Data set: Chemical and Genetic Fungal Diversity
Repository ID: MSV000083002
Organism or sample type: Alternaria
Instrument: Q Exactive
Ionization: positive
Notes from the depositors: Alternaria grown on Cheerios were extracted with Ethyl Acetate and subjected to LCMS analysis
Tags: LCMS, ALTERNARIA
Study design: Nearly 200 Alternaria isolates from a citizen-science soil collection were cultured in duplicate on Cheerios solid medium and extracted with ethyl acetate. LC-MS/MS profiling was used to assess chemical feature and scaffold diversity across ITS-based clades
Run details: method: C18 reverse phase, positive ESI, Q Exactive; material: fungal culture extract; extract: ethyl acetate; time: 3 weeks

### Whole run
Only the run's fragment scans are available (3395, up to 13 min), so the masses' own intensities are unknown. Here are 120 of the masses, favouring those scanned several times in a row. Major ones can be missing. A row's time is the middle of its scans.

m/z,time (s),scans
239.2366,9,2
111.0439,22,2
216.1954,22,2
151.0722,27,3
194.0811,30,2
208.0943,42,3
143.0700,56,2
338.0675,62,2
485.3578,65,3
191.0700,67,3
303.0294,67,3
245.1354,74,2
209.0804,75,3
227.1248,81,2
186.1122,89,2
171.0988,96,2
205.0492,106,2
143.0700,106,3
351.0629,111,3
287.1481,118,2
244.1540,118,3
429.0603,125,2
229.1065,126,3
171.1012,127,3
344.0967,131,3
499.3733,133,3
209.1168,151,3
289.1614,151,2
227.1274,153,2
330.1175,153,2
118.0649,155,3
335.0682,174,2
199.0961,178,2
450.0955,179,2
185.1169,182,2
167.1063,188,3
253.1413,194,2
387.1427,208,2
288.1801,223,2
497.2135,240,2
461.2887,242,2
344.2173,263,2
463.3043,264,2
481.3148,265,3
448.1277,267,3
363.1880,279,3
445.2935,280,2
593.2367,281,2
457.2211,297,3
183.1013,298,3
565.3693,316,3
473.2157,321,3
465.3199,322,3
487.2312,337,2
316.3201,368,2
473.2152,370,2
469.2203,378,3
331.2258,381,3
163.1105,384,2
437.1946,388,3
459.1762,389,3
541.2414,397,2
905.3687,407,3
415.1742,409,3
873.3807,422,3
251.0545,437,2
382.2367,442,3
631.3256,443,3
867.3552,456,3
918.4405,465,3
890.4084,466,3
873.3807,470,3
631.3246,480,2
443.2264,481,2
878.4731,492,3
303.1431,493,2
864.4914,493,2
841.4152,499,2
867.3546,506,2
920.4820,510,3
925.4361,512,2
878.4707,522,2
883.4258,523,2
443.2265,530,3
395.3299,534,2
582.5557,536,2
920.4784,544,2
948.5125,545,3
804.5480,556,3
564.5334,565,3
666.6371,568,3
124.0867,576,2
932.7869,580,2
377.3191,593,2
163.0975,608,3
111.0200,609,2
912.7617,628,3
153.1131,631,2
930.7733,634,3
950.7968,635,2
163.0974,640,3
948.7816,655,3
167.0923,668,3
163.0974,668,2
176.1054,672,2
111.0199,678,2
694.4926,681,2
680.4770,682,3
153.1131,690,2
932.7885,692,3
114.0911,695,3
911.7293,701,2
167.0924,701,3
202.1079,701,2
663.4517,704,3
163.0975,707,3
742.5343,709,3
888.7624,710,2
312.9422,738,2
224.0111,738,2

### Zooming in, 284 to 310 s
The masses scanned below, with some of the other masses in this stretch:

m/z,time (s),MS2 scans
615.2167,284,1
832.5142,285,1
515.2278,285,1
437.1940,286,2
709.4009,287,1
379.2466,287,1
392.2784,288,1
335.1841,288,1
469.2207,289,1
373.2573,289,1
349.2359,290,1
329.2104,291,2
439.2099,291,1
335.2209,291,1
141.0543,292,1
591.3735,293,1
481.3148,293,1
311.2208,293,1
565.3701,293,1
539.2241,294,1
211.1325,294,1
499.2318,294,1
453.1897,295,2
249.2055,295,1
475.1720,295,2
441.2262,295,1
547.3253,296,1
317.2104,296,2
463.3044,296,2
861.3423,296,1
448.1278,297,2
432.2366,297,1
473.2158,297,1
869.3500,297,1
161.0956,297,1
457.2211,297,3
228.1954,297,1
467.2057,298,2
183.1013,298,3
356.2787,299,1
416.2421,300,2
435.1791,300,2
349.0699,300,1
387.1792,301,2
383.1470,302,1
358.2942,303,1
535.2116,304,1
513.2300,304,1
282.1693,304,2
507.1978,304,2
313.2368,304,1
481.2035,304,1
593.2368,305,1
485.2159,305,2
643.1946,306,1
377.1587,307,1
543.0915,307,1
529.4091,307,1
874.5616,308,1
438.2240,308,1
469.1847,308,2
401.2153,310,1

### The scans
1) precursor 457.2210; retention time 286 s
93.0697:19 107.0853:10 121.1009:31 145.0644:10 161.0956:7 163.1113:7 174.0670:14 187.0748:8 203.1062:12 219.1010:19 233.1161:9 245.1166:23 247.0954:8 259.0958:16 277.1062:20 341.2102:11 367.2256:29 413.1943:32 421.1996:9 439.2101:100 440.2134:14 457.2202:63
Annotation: Best ion formula, uncertain: C26H33O7+.
Fragment ions: 457.2202 C26H33O7+ precursor | 439.2101 C26H31O6+ (H2O lost) | 421.1996 C26H29O5+ (2 H2O lost) | 413.1943 C24H29O6+ (C2H4O lost) | 367.2256 C24H31O3+ (C2H2O4 lost) | 341.2102 C22H29O3+ | 277.1062 C15H17O5+ | 259.0958 C15H15O4+ | 247.0954 C14H15O4+ | 245.1166 C15H17O3+ | 233.1161 C14H17O3+ | 219.1010 C13H15O3+ | 203.1062 C13H15O2+ | 187.0748 C12H11O2+ | 174.0670 C11H10O2+• | 163.1113 C11H15O+ | 161.0956 C11H13O+ | 145.0644 C10H9O+ | 107.0853 C8H11+ | 93.0697 C7H9+

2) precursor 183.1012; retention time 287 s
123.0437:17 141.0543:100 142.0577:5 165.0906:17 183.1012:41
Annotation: Ion formula C10H15O3+; adduct and structure open.
Fragment ions: 183.1012 C10H15O3+ precursor | 165.0906 C10H13O2+ (H2O lost) | 141.0543 C7H9O3+ (C3H6 lost) | 123.0437 C7H7O2+ (C3H8O lost)

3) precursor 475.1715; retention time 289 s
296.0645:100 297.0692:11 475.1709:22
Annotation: Best ion formula, uncertain: C26H28NaO7+.
Fragment ions: 475.1709 C26H28NaO7+ precursor | 296.0645 C15H13NaO5+•

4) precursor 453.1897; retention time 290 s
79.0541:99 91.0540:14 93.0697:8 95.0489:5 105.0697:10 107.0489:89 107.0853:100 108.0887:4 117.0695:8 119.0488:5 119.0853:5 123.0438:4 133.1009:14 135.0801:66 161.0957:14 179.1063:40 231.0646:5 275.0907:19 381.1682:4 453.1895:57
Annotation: Best ion formula, uncertain: C26H29O7+.
Fragment ions: 453.1895 C26H29O7+ precursor | 381.1682 C23H25O5+ (C3H4O2 lost) | 275.0907 C15H15O5+ | 231.0646 C13H11O4+ | 179.1063 C11H15O2+ | 161.0957 C11H13O+ | 135.0801 C9H11O+ | 133.1009 C10H13+ | 123.0438 C7H7O2+ | 119.0853 C9H11+ | 119.0488 C8H7O+ | 117.0695 C9H9+ | 107.0853 C8H11+ | 107.0489 C7H7O+ | 105.0697 C8H9+ | 95.0489 C6H7O+ | 93.0697 C7H9+ | 91.0540 C7H7+ | 79.0541 C6H7+

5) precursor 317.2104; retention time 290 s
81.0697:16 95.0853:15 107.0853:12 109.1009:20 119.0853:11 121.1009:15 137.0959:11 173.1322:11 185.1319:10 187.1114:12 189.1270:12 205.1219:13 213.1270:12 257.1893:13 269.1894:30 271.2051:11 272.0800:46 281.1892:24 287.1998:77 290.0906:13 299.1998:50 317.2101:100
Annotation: Ion formula C20H29O3+; adduct and structure open.
Fragment ions: 317.2101 C20H29O3+ precursor | 299.1998 C20H27O2+ (H2O lost) | 287.1998 C19H27O2+ (CH2O lost) | 281.1892 C20H25O+ (2 H2O lost) | 271.2051 C19H27O+ (CH2O2 lost) | 269.1894 C19H25O+ (CH4O2 lost) | 257.1893 C18H25O+ (C2H4O2 lost) | 213.1270 C15H17O+ | 205.1219 C13H17O2+ | 189.1270 C13H17O+ | 187.1114 C13H15O+ | 185.1319 C14H17+ | 173.1322 C13H17+ | 137.0959 C9H13O+ | 119.0853 C9H11+ | 109.1009 C8H13+ | 107.0853 C8H11+ | 95.0853 C7H11+ | 81.0697 C6H9+

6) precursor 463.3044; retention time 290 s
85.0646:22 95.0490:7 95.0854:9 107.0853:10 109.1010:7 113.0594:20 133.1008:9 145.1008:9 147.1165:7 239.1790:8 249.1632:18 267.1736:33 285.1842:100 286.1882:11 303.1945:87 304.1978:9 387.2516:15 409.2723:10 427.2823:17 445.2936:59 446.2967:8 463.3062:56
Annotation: Ion formula C27H43O6+; adduct and structure open. Likely class: Steroids and steroid derivatives.
Fragment ions: 463.3062 C27H43O6+ precursor | 445.2936 C27H41O5+ (H2O lost) | 427.2823 C27H39O4+ (2 H2O lost) | 409.2723 C27H37O3+ (3 H2O lost) | 387.2516 C24H35O4+ (C3H8O2 lost) | 303.1945 C19H27O3+ | 285.1842 C19H25O2+ | 249.1632 C19H21+ | 239.1790 C18H23+ | 147.1165 C11H15+ | 145.1008 C11H13+ | 133.1008 C10H13+ | 113.0594 C6H9O2+ | 109.1010 C8H13+ | 107.0853 C8H11+ | 95.0854 C7H11+ | 95.0490 C6H7O+ | 85.0646 C5H9O+

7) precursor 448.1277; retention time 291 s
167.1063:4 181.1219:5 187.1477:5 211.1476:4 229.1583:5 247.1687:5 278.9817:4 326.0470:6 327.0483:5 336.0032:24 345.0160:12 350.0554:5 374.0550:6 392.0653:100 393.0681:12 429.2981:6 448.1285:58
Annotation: Reads as metal adduct ion.

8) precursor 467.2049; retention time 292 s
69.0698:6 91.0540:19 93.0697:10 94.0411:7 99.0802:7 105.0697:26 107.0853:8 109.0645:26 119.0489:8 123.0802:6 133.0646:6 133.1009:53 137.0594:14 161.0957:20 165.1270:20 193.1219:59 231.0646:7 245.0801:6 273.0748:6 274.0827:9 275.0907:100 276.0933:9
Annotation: Best ion formula, uncertain: C27H31O7+.
Fragment ions: 275.0907 C15H15O5+ | 273.0748 C15H13O5+ | 245.0801 C14H13O4+ | 231.0646 C13H11O4+ | 193.1219 C12H17O2+ | 165.1270 C11H17O+ | 161.0957 C11H13O+ | 137.0594 C8H9O2+ | 133.1009 C10H13+ | 133.0646 C9H9O+ | 123.0802 C8H11O+ | 119.0489 C8H7O+ | 109.0645 C7H9O+ | 107.0853 C8H11+ | 105.0697 C8H9+ | 99.0802 C6H11O+ | 93.0697 C7H9+ | 91.0540 C7H7+ | 69.0698 C5H9+

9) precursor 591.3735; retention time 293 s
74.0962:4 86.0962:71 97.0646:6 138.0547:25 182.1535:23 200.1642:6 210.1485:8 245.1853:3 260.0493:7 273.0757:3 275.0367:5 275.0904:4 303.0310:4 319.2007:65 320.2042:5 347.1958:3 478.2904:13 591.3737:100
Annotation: Likely formula C31H50N4O7 ([M+H]+, ion C31H51N4O7+).
Fragment ions: 591.3737 C31H51N4O7+ precursor | 478.2904 C25H40N3O6+ | 347.1958 C19H27N2O4+ | 319.2007 C18H27N2O3+ | 275.0904 C15H15O5+ | 245.1853 C12H25N2O3+ | 210.1485 C12H20NO2+ | 200.1642 C11H22NO2+ | 182.1535 C11H20NO+ | 138.0547 C7H8NO2+ | 97.0646 C6H9O+ | 86.0962 C5H12N+ | 74.0962 C4H12N+

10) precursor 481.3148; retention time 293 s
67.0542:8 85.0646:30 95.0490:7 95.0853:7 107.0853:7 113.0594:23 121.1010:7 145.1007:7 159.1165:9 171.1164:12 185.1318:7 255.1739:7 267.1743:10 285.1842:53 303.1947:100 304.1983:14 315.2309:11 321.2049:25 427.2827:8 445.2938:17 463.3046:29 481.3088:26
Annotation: Likely formula C27H44O7 ([M+H]+, ion C27H45O7+). Likely class: Steroids and steroid derivatives.
Fragment ions: 463.3046 C27H43O6+ (H2O lost) | 445.2938 C27H41O5+ (2 H2O lost) | 427.2827 C27H39O4+ (3 H2O lost) | 321.2049 C19H29O4+ | 315.2309 C21H31O2+ | 303.1947 C19H27O3+ | 255.1739 C18H23O+ | 185.1318 C14H17+ | 171.1164 C13H15+ | 159.1165 C12H15+ | 145.1007 C11H13+ | 113.0594 C6H9O2+ | 107.0853 C8H11+ | 95.0853 C7H11+ | 95.0490 C6H7O+ | 85.0646 C5H9O+ | 67.0542 C5H7+

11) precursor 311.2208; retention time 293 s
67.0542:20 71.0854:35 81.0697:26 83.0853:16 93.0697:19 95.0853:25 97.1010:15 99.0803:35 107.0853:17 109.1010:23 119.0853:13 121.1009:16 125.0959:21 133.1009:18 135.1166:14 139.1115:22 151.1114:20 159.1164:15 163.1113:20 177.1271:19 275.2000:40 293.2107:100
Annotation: Ion formula C18H31O4+; adduct and structure open.
Fragment ions: 293.2107 C18H29O3+ (H2O lost) | 275.2000 C18H27O2+ (2 H2O lost) | 177.1271 C12H17O+ | 163.1113 C11H15O+ | 159.1164 C12H15+ | 151.1114 C10H15O+ | 139.1115 C9H15O+ | 135.1166 C10H15+ | 133.1009 C10H13+ | 125.0959 C8H13O+ | 119.0853 C9H11+ | 109.1010 C8H13+ | 107.0853 C8H11+ | 99.0803 C6H11O+ | 97.1010 C7H13+ | 95.0853 C7H11+ | 93.0697 C7H9+ | 83.0853 C6H11+ | 81.0697 C6H9+ | 71.0854 C5H11+ | 67.0542 C5H7+

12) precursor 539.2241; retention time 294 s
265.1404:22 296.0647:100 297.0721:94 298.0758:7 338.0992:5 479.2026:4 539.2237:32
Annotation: Likely formula C28H36O9 ([M+Na]+, ion C28H36NaO9+).
Fragment ions: 539.2237 C28H36NaO9+ precursor | 479.2026 C26H32NaO7+ (C2H4O2 lost) | 297.0721 C15H14NaO5+ | 296.0647 C15H13NaO5+• | 265.1404 C13H22NaO4+

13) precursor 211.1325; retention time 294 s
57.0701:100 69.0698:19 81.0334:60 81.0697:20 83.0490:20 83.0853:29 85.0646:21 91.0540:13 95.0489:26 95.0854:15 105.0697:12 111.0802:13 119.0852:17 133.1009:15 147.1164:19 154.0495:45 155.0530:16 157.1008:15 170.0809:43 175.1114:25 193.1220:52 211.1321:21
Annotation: Ion formula C12H19O3+; adduct and structure open.
Fragment ions: 211.1321 C12H19O3+ precursor | 193.1220 C12H17O2+ (H2O lost) | 175.1114 C12H15O+ (2 H2O lost) | 157.1008 C12H13+ (3 H2O lost) | 147.1164 C11H15+ (CH2O2 + H2O lost) | 133.1009 C10H13+ (C2H6O3 lost) | 119.0852 C9H11+ (C3H8O3 lost) | 111.0802 C7H11O+ | 105.0697 C8H9+ | 95.0854 C7H11+ | 95.0489 C6H7O+ | 91.0540 C7H7+ | 85.0646 C5H9O+ | 83.0853 C6H11+ | 83.0490 C5H7O+ | 81.0697 C6H9+ | 81.0334 C5H5O+ | 69.0698 C5H9+ | 57.0701 C4H9+

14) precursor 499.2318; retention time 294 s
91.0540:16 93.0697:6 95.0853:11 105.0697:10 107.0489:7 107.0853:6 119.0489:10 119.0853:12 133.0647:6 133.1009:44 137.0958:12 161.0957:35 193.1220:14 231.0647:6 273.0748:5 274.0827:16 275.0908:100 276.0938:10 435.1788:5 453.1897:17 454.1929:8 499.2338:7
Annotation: Likely formula C28H34O8 ([M+H]+, ion C28H35O8+).
Fragment ions: 499.2338 C28H35O8+ precursor | 453.1897 C26H29O7+ (C2H6O lost) | 435.1788 C26H27O6+ | 275.0908 C15H15O5+ | 274.0827 C15H14O5+• | 273.0748 C15H13O5+ | 231.0647 C13H11O4+ | 193.1220 C12H17O2+ | 161.0957 C11H13O+ | 137.0958 C9H13O+ | 133.1009 C10H13+ | 133.0647 C9H9O+ | 119.0853 C9H11+ | 119.0489 C8H7O+ | 107.0853 C8H11+ | 107.0489 C7H7O+ | 105.0697 C8H9+ | 95.0853 C7H11+ | 93.0697 C7H9+ | 91.0540 C7H7+

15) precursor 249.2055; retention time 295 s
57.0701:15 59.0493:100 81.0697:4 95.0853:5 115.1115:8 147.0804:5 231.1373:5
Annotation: Likely formula C13H28O4 ([M+H]+, ion C13H29O4+). Likely class: Organooxygen compounds.
Chance of each structure for C13H28O4 [M+H]+: 6% 2-[2-(2-butoxypropoxy)propoxy]propan-1-ol, CCCCOC(C)COC(C)COC(C)CO | 6% 3-[3-(3-butoxypropoxy)propoxy]propan-1-ol, CCCCOCCCOCCCOCCCO | 88% none of these
Fragment ions: 115.1115 C7H15O+ | 95.0853 C7H11+ | 81.0697 C6H9+ | 59.0493 C3H7O+ | 57.0701 C4H9+

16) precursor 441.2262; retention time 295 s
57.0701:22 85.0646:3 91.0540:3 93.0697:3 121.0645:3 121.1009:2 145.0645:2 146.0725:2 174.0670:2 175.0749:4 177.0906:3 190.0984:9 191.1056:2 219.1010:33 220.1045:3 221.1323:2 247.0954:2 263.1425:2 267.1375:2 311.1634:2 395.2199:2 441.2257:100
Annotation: Best ion formula, uncertain: C26H33O6+.
Fragment ions: 441.2257 C26H33O6+ precursor | 395.2199 C25H31O4+ (CH2O2 lost) | 311.1634 C20H23O3+ | 267.1375 C18H19O2+ | 263.1425 C19H19O+ | 247.0954 C14H15O4+ | 221.1323 C17H17+ | 219.1010 C13H15O3+ | 191.1056 C12H15O2+ | 190.0984 C12H14O2+• | 177.0906 C11H13O2+ | 175.0749 C11H11O2+ | 145.0645 C10H9O+ | 121.0645 C8H9O+ | 93.0697 C7H9+ | 91.0540 C7H7+ | 85.0646 C5H9O+ | 57.0701 C4H9+

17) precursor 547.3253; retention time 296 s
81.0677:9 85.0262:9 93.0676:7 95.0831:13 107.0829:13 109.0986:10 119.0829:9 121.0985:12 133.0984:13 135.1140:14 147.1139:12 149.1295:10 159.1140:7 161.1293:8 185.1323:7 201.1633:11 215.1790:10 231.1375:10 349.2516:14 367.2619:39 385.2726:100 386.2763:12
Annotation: Best ion formula, uncertain: C31H47O8+. This scan alone may not settle the call.
Fragment ions: 385.2726 C25H37O3+ | 367.2619 C25H35O2+ | 349.2516 C25H33O+ | 231.1375 C15H19O2+ | 215.1790 C16H23+ | 201.1633 C15H21+ | 185.1323 C14H17+

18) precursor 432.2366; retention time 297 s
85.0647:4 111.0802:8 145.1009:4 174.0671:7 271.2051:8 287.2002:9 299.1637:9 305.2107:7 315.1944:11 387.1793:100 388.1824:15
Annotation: Best ion formula, uncertain: C24H34NO6+.
Fragment ions: 387.1793 C22H27O6+ (C2H7N lost) | 315.1944 C20H27O3+ | 305.2107 C19H29O3+ | 299.1637 C19H23O3+ | 287.2002 C19H27O2+ | 271.2051 C19H27O+ | 145.1009 C11H13+ | 111.0802 C7H11O+ | 85.0647 C5H9O+

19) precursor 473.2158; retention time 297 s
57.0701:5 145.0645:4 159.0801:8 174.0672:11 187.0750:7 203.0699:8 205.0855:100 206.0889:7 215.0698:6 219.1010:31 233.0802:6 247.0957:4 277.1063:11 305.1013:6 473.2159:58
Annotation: Best ion formula, uncertain: C26H33O8+.
Fragment ions: 473.2159 C26H33O8+ precursor | 305.1013 C16H17O6+ | 277.1063 C15H17O5+ | 247.0957 C14H15O4+ | 233.0802 C13H13O4+ | 219.1010 C13H15O3+ | 215.0698 C13H11O3+ | 205.0855 C12H13O3+ | 203.0699 C12H11O3+ | 187.0750 C12H11O2+ | 174.0672 C11H10O2+• | 159.0801 C11H11O+ | 145.0645 C10H9O+ | 57.0701 C4H9+

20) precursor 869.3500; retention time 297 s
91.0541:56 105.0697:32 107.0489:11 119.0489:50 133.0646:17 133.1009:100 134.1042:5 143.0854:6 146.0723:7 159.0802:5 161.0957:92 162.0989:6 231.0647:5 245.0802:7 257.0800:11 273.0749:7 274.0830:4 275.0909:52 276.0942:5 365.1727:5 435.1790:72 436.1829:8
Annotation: Best ion formula, uncertain: C52H53O12+.
Fragment ions: 435.1790 C26H27O6+ | 365.1727 C23H25O4+ | 275.0909 C15H15O5+ | 273.0749 C15H13O5+ | 257.0800 C15H13O4+ | 245.0802 C14H13O4+ | 231.0647 C13H11O4+ | 161.0957 C11H13O+ | 159.0802 C11H11O+ | 143.0854 C11H11+ | 133.1009 C10H13+ | 133.0646 C9H9O+ | 119.0489 C8H7O+ | 107.0489 C7H7O+ | 105.0697 C8H9+ | 91.0541 C7H7+

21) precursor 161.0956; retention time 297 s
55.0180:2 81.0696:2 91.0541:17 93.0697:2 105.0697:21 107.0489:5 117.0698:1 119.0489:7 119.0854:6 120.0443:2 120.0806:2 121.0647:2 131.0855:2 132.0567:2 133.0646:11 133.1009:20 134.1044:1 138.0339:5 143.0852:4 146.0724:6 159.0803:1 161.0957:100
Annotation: Ion formula C11H13O+; adduct and structure open.
Fragment ions: 161.0957 C11H13O+ precursor | 146.0724 C10H10O+• | 143.0852 C11H11+ (H2O lost) | 133.1009 C10H13+ (CO lost) | 133.0646 C9H9O+ (C2H4 lost) | 131.0855 C10H11+ (CH2O lost) | 121.0647 C8H9O+ (C3H4 lost) | 119.0854 C9H11+ (C2H2O lost) | 119.0489 C8H7O+ (C3H6 lost) | 117.0698 C9H9+ (C2H4O lost) | 107.0489 C7H7O+ (C4H6 lost) | 105.0697 C8H9+ (C3H4O lost) | 93.0697 C7H9+ (C4H4O lost) | 91.0541 C7H7+ (C4H6O lost) | 81.0696 C6H9+ (C5H4O lost) | 55.0180 C3H3O+

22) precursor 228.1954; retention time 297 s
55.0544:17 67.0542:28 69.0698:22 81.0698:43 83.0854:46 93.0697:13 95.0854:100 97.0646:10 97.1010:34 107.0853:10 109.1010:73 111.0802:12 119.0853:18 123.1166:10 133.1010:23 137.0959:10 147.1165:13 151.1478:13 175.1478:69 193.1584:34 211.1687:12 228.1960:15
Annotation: Ion formula C13H26NO2+; adduct and structure open. Likely class: Fatty Acyls.
Fragment ions: 228.1960 C13H26NO2+ precursor | 211.1687 C13H23O2+ (NH3 lost) | 193.1584 C13H21O+ (H2O + NH3 lost) | 175.1478 C13H19+ (2 H2O + NH3 lost) | 151.1478 C11H19+ (C2H7NO2 lost) | 147.1165 C11H15+ | 133.1010 C10H13+ | 123.1166 C9H15+ | 119.0853 C9H11+ | 111.0802 C7H11O+ | 109.1010 C8H13+ | 107.0853 C8H11+ | 97.1010 C7H13+ | 97.0646 C6H9O+ | 95.0854 C7H11+ | 93.0697 C7H9+ | 83.0854 C6H11+ | 81.0698 C6H9+ | 69.0698 C5H9+ | 67.0542 C5H7+ | 55.0544 C4H7+

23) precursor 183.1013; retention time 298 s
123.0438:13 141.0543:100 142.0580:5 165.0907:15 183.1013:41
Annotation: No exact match. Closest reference: 2-Methyl-5-(prop-1-en-2-yl)cyclohex-3-enone, C=C(C)C1C=CC(C)C(=O)C1 ([M+H]+ 151.1117), shifted by +31.9898 (+O2). So [M+H]+ of C10H14O3. Suggests two more oxygens. The formula is firmer than the structure.
Fragment ions: 183.1013 C10H15O3+ precursor | 165.0907 C10H13O2+ (H2O lost) | 141.0543 C7H9O3+ (C3H6 lost) | 123.0438 C7H7O2+ (C3H8O lost)

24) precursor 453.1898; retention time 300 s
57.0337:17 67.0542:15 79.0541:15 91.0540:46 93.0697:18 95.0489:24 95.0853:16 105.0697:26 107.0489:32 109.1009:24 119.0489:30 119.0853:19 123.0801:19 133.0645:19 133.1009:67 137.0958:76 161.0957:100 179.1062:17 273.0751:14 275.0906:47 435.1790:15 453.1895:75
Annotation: Ion formula C26H29O7+; adduct and structure open.
Fragment ions: 453.1895 C26H29O7+ precursor | 435.1790 C26H27O6+ (H2O lost) | 275.0906 C15H15O5+ | 273.0751 C15H13O5+ | 179.1062 C11H15O2+ | 161.0957 C11H13O+ | 137.0958 C9H13O+ | 133.1009 C10H13+ | 133.0645 C9H9O+ | 123.0801 C8H11O+ | 119.0853 C9H11+ | 119.0489 C8H7O+ | 109.1009 C8H13+ | 107.0489 C7H7O+ | 105.0697 C8H9+ | 95.0853 C7H11+ | 95.0489 C6H7O+ | 93.0697 C7H9+ | 91.0540 C7H7+ | 79.0541 C6H7+ | 67.0542 C5H7+ | 57.0337 C3H5O+

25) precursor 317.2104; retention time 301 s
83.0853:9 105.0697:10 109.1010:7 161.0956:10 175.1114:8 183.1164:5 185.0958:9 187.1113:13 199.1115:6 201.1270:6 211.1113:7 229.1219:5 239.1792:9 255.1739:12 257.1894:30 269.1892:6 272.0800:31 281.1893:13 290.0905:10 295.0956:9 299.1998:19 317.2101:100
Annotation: Ion formula C20H29O3+; adduct and structure open.
Fragment ions: 317.2101 C20H29O3+ precursor | 299.1998 C20H27O2+ (H2O lost) | 281.1893 C20H25O+ (2 H2O lost) | 269.1892 C19H25O+ (CH4O2 lost) | 257.1894 C18H25O+ (C2H4O2 lost) | 255.1739 C18H23O+ (C2H6O2 lost) | 239.1792 C18H23+ (C2H6O3 lost) | 229.1219 C15H17O2+ (C5H12O lost) | 201.1270 C14H17O+ | 199.1115 C14H15O+ | 187.1113 C13H15O+ | 185.0958 C13H13O+ | 183.1164 C14H15+ | 175.1114 C12H15O+ | 161.0956 C11H13O+ | 109.1010 C8H13+ | 105.0697 C8H9+ | 83.0853 C6H11+

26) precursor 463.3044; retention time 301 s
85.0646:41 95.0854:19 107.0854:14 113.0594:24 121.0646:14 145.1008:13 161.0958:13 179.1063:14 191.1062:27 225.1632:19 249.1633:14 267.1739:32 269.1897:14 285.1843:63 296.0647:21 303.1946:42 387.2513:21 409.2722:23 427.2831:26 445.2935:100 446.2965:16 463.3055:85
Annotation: Appears at about the same time as scan 10, and together they fit one molecule, C27H44O7, as [M+H]+ there and [M+H-H2O]+ here. That would make the ion C27H43O6+.
Fragment ions: 463.3055 C27H43O6+ precursor | 445.2935 C27H41O5+ (H2O lost) | 427.2831 C27H39O4+ (2 H2O lost) | 409.2722 C27H37O3+ (3 H2O lost) | 387.2513 C24H35O4+ (C3H8O2 lost) | 303.1946 C19H27O3+ | 285.1843 C19H25O2+ | 269.1897 C19H25O+ | 249.1633 C19H21+ | 225.1632 C17H21+ | 191.1062 C12H15O2+ | 179.1063 C11H15O2+ | 161.0958 C11H13O+ | 145.1008 C11H13+ | 121.0646 C8H9O+ | 113.0594 C6H9O2+ | 107.0854 C8H11+ | 95.0854 C7H11+ | 85.0646 C5H9O+

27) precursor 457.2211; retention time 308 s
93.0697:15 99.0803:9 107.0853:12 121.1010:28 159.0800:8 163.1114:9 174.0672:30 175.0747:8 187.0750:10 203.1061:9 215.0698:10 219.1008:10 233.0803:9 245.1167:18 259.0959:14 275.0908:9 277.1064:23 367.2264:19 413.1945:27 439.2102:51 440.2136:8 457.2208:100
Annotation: Best ion formula, uncertain: C26H33O7+.
Fragment ions: 457.2208 C26H33O7+ precursor | 439.2102 C26H31O6+ (H2O lost) | 413.1945 C24H29O6+ (C2H4O lost) | 367.2264 C24H31O3+ (C2H2O4 lost) | 277.1064 C15H17O5+ | 275.0908 C15H15O5+ | 259.0959 C15H15O4+ | 245.1167 C15H17O3+ | 233.0803 C13H13O4+ | 219.1008 C13H15O3+ | 215.0698 C13H11O3+ | 203.1061 C13H15O2+ | 187.0750 C12H11O2+ | 175.0747 C11H11O2+ | 174.0672 C11H10O2+• | 163.1114 C11H15O+ | 159.0800 C11H11O+ | 107.0853 C8H11+ | 99.0803 C6H11O+ | 93.0697 C7H9+

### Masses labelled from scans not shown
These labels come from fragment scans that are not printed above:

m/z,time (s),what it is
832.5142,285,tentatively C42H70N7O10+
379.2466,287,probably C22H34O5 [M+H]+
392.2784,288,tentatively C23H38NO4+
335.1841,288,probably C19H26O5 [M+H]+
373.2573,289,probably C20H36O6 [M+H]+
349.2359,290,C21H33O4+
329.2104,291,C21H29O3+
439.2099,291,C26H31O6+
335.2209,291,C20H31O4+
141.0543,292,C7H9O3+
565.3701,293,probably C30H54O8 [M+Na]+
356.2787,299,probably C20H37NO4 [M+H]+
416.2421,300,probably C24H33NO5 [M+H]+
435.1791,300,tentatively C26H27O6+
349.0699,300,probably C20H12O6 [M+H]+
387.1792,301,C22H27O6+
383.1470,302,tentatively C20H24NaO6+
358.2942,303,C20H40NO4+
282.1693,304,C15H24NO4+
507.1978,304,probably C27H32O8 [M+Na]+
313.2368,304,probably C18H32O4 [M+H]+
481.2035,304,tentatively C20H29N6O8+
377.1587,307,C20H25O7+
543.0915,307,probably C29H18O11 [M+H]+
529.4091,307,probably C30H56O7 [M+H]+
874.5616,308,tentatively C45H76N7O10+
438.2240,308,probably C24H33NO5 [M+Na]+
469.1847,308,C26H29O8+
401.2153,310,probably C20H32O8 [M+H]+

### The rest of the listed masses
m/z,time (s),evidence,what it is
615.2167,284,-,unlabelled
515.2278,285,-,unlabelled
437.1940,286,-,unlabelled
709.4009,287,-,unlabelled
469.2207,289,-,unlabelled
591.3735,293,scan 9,probably C31H50N4O7 [M+H]+
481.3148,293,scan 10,probably C27H44O7 [M+H]+
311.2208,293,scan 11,C18H31O4+
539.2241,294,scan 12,probably C28H36O9 [M+Na]+
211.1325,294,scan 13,C12H19O3+
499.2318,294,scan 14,probably C28H34O8 [M+H]+
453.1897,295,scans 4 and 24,tentatively C26H29O7+
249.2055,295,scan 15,probably C13H28O4 [M+H]+
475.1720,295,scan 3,tentatively C26H28NaO7+
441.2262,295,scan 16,tentatively C26H33O6+
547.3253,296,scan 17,tentatively C31H47O8+
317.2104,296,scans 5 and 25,C20H29O3+
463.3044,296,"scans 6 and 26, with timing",probably [M+H-H2O]+ of the molecule that gives 481.3148 (C27H44O7)
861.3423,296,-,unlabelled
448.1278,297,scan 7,probably a metal adduct ion
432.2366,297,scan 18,tentatively C24H34NO6+
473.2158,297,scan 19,tentatively C26H33O8+
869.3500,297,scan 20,tentatively C52H53O12+
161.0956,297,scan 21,C11H13O+
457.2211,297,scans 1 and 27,tentatively C26H33O7+
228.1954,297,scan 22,C13H26NO2+
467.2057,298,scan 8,tentatively C27H31O7+
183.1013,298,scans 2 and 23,probably C10H14O3 [M+H]+
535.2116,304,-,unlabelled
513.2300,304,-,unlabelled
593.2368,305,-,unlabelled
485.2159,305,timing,probably [M+H]+ of the molecule that gives 507.1978 (C27H32O8)
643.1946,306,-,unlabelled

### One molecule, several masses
- At 293 s, 2 masses probably come from one molecule, C27H44O7: 481.3148 [M+H]+ and 463.3044 [M+H-H2O]+.
- At 304 s, 2 masses probably come from one molecule, C27H32O8: 507.1978 [M+Na]+ and 485.2159 [M+H]+.